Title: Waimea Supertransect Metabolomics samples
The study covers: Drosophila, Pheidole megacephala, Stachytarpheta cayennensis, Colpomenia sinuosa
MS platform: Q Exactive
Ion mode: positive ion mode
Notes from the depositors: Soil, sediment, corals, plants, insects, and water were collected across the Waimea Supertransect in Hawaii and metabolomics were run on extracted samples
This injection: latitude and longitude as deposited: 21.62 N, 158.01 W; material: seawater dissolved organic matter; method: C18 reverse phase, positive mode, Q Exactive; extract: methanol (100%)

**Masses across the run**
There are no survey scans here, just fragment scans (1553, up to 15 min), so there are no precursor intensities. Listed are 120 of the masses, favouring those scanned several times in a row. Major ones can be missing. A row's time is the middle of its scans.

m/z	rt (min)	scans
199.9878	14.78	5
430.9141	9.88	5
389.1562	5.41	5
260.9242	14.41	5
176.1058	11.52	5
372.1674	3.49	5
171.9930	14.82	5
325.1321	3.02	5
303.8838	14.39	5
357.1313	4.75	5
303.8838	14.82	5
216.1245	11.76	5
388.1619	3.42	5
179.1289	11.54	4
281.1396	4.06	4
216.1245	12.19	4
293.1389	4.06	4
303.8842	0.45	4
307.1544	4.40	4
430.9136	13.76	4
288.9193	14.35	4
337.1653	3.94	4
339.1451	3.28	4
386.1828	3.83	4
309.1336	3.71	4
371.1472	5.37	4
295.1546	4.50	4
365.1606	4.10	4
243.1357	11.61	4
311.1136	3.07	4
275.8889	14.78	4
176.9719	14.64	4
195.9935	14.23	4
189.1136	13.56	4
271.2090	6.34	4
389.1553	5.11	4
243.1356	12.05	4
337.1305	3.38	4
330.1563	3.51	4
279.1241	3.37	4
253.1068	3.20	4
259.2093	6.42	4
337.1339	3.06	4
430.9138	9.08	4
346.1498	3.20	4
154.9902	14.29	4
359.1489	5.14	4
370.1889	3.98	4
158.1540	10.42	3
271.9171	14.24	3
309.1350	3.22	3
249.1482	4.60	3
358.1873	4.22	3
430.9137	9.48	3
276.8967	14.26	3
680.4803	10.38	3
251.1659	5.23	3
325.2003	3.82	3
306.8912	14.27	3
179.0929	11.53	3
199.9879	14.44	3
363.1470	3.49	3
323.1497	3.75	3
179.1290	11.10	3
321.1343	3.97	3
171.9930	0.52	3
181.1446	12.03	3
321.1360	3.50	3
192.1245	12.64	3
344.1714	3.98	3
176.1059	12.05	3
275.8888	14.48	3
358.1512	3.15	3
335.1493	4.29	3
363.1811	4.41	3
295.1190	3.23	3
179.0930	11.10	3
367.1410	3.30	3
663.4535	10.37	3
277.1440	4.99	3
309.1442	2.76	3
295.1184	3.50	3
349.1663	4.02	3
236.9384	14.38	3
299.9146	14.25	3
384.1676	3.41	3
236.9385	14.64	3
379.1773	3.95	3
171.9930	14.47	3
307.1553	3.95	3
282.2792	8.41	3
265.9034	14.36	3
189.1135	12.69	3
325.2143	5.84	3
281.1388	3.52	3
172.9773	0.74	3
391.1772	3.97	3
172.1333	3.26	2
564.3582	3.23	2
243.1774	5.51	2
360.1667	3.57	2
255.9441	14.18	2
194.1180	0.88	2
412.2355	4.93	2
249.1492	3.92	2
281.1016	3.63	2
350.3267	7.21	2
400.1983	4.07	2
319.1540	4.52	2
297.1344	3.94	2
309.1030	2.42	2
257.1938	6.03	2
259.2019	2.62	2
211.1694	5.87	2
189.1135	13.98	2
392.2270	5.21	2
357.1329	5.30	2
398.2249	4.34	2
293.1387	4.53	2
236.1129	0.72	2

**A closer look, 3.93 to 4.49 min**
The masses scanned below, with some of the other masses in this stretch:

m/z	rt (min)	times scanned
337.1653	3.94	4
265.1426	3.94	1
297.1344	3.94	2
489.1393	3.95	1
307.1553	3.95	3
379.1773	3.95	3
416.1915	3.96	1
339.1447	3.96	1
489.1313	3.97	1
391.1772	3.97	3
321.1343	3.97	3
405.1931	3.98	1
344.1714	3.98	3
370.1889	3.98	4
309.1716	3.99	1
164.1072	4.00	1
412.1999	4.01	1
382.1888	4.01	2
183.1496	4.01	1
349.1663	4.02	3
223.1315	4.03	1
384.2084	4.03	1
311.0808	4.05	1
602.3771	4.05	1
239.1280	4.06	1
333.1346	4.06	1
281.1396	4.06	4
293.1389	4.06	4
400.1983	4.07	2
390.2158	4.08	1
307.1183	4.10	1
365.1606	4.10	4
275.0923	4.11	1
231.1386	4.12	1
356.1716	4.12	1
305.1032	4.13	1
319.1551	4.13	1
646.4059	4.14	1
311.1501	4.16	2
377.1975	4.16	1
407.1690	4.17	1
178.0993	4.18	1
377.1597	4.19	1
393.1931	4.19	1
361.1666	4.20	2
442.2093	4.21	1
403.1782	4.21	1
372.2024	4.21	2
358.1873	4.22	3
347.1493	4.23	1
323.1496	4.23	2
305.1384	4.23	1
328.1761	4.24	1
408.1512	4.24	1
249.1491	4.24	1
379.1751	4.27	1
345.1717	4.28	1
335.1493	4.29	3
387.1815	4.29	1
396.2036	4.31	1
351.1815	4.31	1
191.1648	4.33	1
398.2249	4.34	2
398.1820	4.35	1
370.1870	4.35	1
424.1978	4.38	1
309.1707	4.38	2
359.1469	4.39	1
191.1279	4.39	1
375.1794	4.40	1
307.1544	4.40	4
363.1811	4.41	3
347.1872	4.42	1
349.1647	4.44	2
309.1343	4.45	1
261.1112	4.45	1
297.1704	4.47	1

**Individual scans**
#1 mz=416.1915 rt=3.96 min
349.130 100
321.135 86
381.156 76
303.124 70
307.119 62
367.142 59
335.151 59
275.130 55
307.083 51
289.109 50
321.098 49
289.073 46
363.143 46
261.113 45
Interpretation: Reads as calcium adduct ion (CaC16H35NO7Na+).

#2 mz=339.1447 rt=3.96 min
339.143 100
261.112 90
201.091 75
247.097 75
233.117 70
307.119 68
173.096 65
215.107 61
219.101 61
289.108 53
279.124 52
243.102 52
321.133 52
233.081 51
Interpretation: Mass differences fit CH4O to 307.119, C2H4O2 to 279.124. Ion C17H23O7+, likely [M+H]+ of C17H22O7; structure open.

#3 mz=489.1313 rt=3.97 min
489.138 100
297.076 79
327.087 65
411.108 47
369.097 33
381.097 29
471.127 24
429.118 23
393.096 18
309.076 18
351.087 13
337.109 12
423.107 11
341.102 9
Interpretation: Not annotated.

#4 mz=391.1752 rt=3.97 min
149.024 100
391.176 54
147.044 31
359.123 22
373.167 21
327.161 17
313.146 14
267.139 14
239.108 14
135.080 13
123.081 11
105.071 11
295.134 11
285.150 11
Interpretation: Mass differences fit H2O to 373.167, CH2O2 + H2O to 327.161. Tentatively Salvinorin B, COC(=O)C1CC(O)C(=O)C2C1(C)CCC1C(=O)OC(c3ccoc3)CC12C or a related isomer (C21H26O7, [M+H]+).
Possible structures for C21H26O7 [M+H]+ (probability): Salvinorin B, COC(=O)C1CC(O)C(=O)C2C1(C)CCC1C(=O)OC(c3ccoc3)CC12C (0.39) | COC1=CC(O)C2CC3OC(=O)CC4C(C)=C(OC)C(=O)C(C2(C)C1=O)C34C (0.09) | COC1=CCC2CC3OC(=O)CC4(O)C(C)=C(OC)C(=O)C(C2(C)C1=O)C34C (in silico) (0.07) | COC1=C(C)C2C(O)C(=O)OC3CC4C(C)C=C(O)C(=O)C4(C)C(C1=O)C32C (0.03) | not listed (0.42)

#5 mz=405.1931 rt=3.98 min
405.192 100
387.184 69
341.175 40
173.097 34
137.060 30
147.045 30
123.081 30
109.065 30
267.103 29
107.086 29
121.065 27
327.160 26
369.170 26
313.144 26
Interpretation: Mass differences fit H2O to 387.184. Ion C22H29O7+, likely [M+H]+ of C22H28O7; structure open. A better scan would help confirm this.

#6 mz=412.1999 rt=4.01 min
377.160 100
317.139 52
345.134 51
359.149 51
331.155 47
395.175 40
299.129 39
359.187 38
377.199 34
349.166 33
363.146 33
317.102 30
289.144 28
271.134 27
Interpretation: Mass differences fit NH3 to 395.175.

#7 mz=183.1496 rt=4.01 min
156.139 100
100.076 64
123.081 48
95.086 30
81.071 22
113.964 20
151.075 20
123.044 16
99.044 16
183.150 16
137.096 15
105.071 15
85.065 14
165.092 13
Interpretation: Mass differences fit HCN to 156.139. Ion C10H19N2O+, likely [M+H]+ of C10H18N2O; structure open. A better scan would help confirm this.

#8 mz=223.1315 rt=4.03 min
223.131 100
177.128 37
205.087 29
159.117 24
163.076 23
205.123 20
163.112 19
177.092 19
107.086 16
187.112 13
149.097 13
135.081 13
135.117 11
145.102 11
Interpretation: Mass differences fit H2O to 205.123, 2 H2O to 187.112, CH2O2 to 177.128, C2H4O2 to 163.112. By mass alone: 159.117 C12H15+, 149.097 C10H13O+, 135.117 C10H15+, 135.081 C9H11O+, 107.086 C8H11+.

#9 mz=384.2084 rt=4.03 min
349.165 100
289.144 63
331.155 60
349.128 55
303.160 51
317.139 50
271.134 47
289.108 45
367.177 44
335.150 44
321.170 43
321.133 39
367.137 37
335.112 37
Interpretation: Reads as calcium adduct ion (CaC13H36N4O4S+).

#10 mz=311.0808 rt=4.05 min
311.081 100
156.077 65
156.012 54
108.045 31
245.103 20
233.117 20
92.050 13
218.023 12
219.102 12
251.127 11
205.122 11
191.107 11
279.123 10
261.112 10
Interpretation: [M+H]+ of C12H14N4O4S; best candidate, uncertain: Sulfadimethoxine, COc1cc(NS(=O)(=O)c2ccc(N)cc2)nc(OC)n1.
Possible structures for C12H14N4O4S [M+H]+ (probability): Sulfadimethoxine, COc1cc(NS(=O)(=O)c2ccc(N)cc2)nc(OC)n1 (0.59) | sulphamoprine, COc1cc(OC)nc(NS(=O)(=O)c2ccc(N)cc2)n1 (0.19) | Sulfadoxine, COc1ncnc(NS(=O)(=O)c2ccc(N)cc2)c1OC (0.14) | not listed (0.08)

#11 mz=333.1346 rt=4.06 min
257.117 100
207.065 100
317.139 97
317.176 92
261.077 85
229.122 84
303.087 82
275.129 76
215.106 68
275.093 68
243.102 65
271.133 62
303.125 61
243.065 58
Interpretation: Mass differences fit CH2O to 303.125. Best ion formula, uncertain: C18H21O6+. A better scan would help confirm this.
Possible structures for C18H20O6 [M+H]+ (probability): Oxirapentyn, C=C(C)C#CC12OC1C1OC(C)(C)C(OC(C)=O)CC13OC3C2=O (0.24) | Podolactone E, C=CC1OC(=O)CC2C1=CC1OC(=O)C3(C)C(O)C4OC4C2(C)C13 (0.08) | not listed (0.68)

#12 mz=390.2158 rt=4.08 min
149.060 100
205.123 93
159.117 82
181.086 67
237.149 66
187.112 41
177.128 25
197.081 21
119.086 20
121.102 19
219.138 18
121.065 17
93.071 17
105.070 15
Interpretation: By mass alone: 159.117 C12H15+, 121.102 C9H13+, 121.065 C8H9O+, 119.086 C9H11+, 93.071 C7H9+.

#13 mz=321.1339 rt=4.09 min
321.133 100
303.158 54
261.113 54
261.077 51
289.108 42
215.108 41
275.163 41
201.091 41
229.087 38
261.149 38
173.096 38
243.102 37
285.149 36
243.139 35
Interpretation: Appears at about the same time as scan 2, and together they fit one molecule, C17H22O7, as [M+H]+ there and [M+H-H2O]+ here. That would make the ion C17H21O6+.

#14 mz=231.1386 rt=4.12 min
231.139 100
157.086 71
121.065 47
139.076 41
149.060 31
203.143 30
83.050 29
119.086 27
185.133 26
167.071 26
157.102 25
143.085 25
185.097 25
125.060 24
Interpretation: Mass differences fit CO to 203.143, CH2O2 to 185.133, C2H6O to 185.097. The ion is C15H19O2+.

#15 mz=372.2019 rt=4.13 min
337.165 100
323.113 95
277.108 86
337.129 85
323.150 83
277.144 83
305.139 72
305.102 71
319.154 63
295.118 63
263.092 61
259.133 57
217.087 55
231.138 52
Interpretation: Mass differences fit H2O + NH3 to 337.165. Ion C18H30NO7+, likely [M+NH4]+ of C18H26O7; structure open.

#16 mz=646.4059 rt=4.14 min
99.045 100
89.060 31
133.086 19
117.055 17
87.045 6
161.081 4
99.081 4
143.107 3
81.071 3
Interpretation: By mass alone: 133.086 C6H13O3+, 117.055 C5H9O3+, 99.045 C5H7O2+, 89.060 C4H9O2+, 87.045 C4H7O2+. Often a marker: 133.086 (polyethylene glycol unit), 89.060 (polyethylene glycol unit); isomers are possible.

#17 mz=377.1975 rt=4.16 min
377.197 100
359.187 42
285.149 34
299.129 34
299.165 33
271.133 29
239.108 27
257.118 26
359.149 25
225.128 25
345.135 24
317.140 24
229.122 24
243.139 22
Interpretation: Ion C21H29O6+, likely [M+H]+ of C21H28O6; structure open.

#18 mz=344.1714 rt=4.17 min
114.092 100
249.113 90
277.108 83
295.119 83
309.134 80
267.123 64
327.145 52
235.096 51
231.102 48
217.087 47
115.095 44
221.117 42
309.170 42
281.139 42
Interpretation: Reads as calcium adduct ion (CaC13H31NO5Na+).

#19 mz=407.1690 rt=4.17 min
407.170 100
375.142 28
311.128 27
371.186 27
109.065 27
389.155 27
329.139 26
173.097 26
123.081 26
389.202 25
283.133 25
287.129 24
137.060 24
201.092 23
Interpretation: Ion C21H27O8+, likely [M+H]+ of C21H26O8; structure open. A better scan would help confirm this.
Possible structures for C21H26O8 [M+H]+ (probability): Ailantinol A, COC(=O)C(C)C1CC(=O)OC2CC3C(C)=CC(=O)C(O)C3(C)C3C(=O)OCC213 (0.14) | not listed (0.86)

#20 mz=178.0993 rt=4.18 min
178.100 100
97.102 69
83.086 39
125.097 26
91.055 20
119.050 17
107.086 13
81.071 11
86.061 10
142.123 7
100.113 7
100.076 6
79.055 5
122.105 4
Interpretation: Mass differences fit HCl to 142.123. [M+H]+ of C8H16ClNO; best candidate, uncertain: 8-chlorooctanamide, NC(=O)CCCCCCCCl. Likely class: Fatty Acyls.
Possible structures for C8H16ClNO [M+H]+ (probability): 8-chlorooctanamide, NC(=O)CCCCCCCCl (0.63) | not listed (0.37)

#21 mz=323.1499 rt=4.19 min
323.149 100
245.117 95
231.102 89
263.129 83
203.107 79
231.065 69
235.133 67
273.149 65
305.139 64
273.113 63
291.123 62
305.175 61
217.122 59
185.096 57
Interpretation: Mass differences fit C2H4O2 to 263.129. Ion C17H23O6+, likely [M+H]+ of C17H22O6; structure open.

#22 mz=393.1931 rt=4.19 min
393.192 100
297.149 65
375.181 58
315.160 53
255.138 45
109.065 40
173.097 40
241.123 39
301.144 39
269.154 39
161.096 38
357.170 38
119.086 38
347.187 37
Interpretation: Ion C21H29O7+, likely [M+H]+ of C21H28O7; structure open.

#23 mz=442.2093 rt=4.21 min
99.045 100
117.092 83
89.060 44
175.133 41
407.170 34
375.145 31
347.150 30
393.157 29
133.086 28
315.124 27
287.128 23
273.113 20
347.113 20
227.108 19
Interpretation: Ion C21H32NO9+, likely [M+NH4]+ of C21H28O9; structure open.

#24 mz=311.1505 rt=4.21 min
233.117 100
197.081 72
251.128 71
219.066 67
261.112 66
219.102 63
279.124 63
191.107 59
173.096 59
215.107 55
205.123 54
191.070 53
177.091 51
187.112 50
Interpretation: Best ion formula, uncertain: C16H23O6+. A better scan would help confirm this.

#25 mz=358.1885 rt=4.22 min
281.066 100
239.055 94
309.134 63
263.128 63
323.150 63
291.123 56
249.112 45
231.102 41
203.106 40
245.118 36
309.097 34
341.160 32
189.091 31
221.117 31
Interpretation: No annotation.

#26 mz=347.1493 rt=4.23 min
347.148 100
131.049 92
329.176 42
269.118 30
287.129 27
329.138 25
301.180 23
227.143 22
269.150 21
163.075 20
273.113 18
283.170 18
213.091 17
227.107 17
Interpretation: Mass differences fit C2H4O2 to 287.129.

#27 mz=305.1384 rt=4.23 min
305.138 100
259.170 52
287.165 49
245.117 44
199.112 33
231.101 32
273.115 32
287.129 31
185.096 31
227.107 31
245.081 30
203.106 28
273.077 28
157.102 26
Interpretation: Appears at about the same time as scan 21, and together they fit one molecule, C17H22O6, as [M+H]+ there and [M+H-H2O]+ here. That would make the ion C17H21O5+.
Possible structures for C17H20O5 [M+H]+ (probability): Bigelovin, C=C1C(=O)OC2CC(C)C3C=CC(=O)C3(C)C(OC(C)=O)C12 (0.13) | C=C1C(=O)OC2C1C(OC(C)=O)CC(C)C1=CCC(=O)C12C (0.13) | C=C1CC(OC(C)=O)C2C(=C)C(=O)OC2C2C(C)C(=O)CC12 (0.07) | not listed (0.67)

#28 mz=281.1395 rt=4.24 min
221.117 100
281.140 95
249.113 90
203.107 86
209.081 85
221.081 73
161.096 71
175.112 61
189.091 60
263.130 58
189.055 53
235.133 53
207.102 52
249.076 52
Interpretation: Mass differences fit H2O to 263.130. Best ion formula, uncertain: C15H21O5+.
Possible structures for C15H20O5 [M+H]+ (probability): C=C1C(=O)OC2C1CCC(C)C1(CCC(=O)O1)C2(C)O (0.04) | COC(=O)C1=CC2C(O)C(C)(C)CC23CC(=O)OCC13 (0.04) | C=C(C)C1(C=CC(=CO)C(=O)OC)OC(=O)CC1(C)C (0.03) | not listed (0.89)

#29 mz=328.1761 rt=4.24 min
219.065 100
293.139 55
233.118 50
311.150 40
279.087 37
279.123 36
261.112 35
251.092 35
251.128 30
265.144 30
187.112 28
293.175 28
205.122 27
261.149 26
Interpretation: Mass differences fit NH3 to 311.150, H2O + NH3 to 293.139. Ion C16H26NO6+, likely [M+NH4]+ of C16H22O6; structure open.

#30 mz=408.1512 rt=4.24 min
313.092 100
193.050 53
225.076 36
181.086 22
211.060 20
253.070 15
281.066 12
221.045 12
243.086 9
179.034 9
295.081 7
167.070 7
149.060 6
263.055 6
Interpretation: Best ion formula, uncertain: C16H26NO11+.

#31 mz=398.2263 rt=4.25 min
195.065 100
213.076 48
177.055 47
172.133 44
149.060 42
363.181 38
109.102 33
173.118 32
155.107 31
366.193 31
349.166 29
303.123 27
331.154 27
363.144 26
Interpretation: By mass alone: 173.118 C9H17O3+, 109.102 C8H13+.

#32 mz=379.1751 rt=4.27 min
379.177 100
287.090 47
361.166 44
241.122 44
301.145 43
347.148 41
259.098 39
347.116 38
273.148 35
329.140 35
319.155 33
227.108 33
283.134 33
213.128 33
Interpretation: Mass differences fit H2O to 361.166, C2H4O2 to 319.155. Ion C20H27O7+, likely [M+H]+ of C20H26O7; structure open.

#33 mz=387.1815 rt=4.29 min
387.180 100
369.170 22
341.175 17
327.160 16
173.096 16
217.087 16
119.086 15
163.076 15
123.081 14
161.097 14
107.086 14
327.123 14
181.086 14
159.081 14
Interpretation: Best ion formula, uncertain: C22H27O6+.

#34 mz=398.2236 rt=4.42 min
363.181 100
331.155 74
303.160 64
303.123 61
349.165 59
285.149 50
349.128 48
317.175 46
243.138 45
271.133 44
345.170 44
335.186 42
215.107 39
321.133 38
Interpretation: Reads as calcium adduct ion (CaC16H39N2O4Cl+).

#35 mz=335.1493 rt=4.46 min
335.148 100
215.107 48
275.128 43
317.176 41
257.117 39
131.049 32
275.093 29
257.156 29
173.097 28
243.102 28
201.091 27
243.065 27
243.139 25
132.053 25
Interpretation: The ion is C18H23O6+.

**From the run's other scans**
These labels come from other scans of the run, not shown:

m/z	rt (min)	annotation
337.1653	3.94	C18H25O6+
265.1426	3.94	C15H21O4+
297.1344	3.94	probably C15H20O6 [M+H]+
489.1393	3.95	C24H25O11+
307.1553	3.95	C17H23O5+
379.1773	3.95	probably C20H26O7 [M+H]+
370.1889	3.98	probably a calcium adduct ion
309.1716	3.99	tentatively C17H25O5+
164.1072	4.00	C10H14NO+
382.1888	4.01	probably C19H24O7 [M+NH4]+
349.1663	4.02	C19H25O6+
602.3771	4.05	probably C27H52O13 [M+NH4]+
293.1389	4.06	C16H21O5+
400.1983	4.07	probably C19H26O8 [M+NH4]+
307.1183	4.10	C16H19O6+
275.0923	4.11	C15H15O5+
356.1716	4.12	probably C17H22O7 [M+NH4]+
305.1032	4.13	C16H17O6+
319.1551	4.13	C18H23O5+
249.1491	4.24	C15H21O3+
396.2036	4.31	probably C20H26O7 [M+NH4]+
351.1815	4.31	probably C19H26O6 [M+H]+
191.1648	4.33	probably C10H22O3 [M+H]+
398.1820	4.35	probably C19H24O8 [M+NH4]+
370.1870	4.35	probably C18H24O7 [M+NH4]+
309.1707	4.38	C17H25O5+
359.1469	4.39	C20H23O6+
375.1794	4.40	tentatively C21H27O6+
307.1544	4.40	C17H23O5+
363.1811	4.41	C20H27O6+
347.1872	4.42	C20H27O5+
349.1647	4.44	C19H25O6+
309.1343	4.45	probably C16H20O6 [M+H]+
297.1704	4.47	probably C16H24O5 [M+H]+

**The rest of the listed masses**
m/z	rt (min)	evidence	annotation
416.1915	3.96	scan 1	probably a calcium adduct ion
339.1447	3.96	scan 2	probably C17H22O7 [M+H]+
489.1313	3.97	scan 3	unlabelled
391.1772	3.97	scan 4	tentatively Salvinorin B or an isomer, C21H26O7 [M+H]+
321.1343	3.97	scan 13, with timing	probably [M+H-H2O]+ of the molecule that gives 339.1447 (C17H22O7)
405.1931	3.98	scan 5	probably C22H28O7 [M+H]+
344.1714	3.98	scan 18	probably a calcium adduct ion
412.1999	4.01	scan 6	unlabelled
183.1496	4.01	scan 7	probably C10H18N2O [M+H]+
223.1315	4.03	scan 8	unlabelled
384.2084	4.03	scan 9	probably a calcium adduct ion
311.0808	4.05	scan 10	tentatively Sulfadimethoxine, C12H14N4O4S [M+H]+, often an added standard
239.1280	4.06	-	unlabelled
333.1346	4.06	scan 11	tentatively C18H21O6+
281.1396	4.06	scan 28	tentatively C15H21O5+
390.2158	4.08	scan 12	unlabelled
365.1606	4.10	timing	probably [M+H-H2O]+ of the molecule that gives 400.1983 (C19H26O8)
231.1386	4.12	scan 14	C15H19O2+
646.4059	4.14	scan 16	unlabelled
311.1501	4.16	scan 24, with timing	probably [M+H]+ of the molecule that gives 328.1761 (C16H22O6)
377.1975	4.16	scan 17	probably C21H28O6 [M+H]+
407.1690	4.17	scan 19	probably C21H26O8 [M+H]+
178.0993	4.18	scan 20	tentatively 8-chlorooctanamide, C8H16ClNO [M+H]+
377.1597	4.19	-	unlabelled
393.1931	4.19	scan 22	probably C21H28O7 [M+H]+
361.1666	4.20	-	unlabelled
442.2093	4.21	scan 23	probably C21H28O9 [M+NH4]+
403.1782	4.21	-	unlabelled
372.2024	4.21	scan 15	probably C18H26O7 [M+NH4]+
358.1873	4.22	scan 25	unlabelled
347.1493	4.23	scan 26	unlabelled
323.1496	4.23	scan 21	probably C17H22O6 [M+H]+
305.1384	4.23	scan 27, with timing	probably [M+H-H2O]+ of the molecule that gives 323.1496 (C17H22O6)
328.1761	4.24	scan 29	probably C16H22O6 [M+NH4]+
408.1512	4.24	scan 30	tentatively C16H26NO11+
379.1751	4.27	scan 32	probably C20H26O7 [M+H]+
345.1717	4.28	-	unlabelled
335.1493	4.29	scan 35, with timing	probably [M+H-H2O]+ of the molecule that gives 370.1870 (C18H24O7)
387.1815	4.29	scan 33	tentatively C22H27O6+
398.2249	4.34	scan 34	probably a calcium adduct ion
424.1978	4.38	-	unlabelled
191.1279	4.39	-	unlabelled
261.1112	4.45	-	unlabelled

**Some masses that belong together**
- At 3.96 min, 2 masses probably come from one molecule, C17H22O7: 339.1447 [M+H]+ and 321.1343 [M+H-H2O]+.
- At 4.07 min, 2 masses probably come from one molecule, C19H26O8: 400.1983 [M+NH4]+ and 365.1606 [M+H-H2O]+.
- At 4.23 min, 2 masses probably come from one molecule, C17H22O6: 323.1496 [M+H]+ and 305.1384 [M+H-H2O]+.
- At 4.24 min, 2 masses probably come from one molecule, C16H22O6: 328.1761 [M+NH4]+ and 311.1501 [M+H]+.
- At 4.35 min, 2 masses probably come from one molecule, C18H24O7: 370.1870 [M+NH4]+ and 335.1493 [M+H-H2O]+.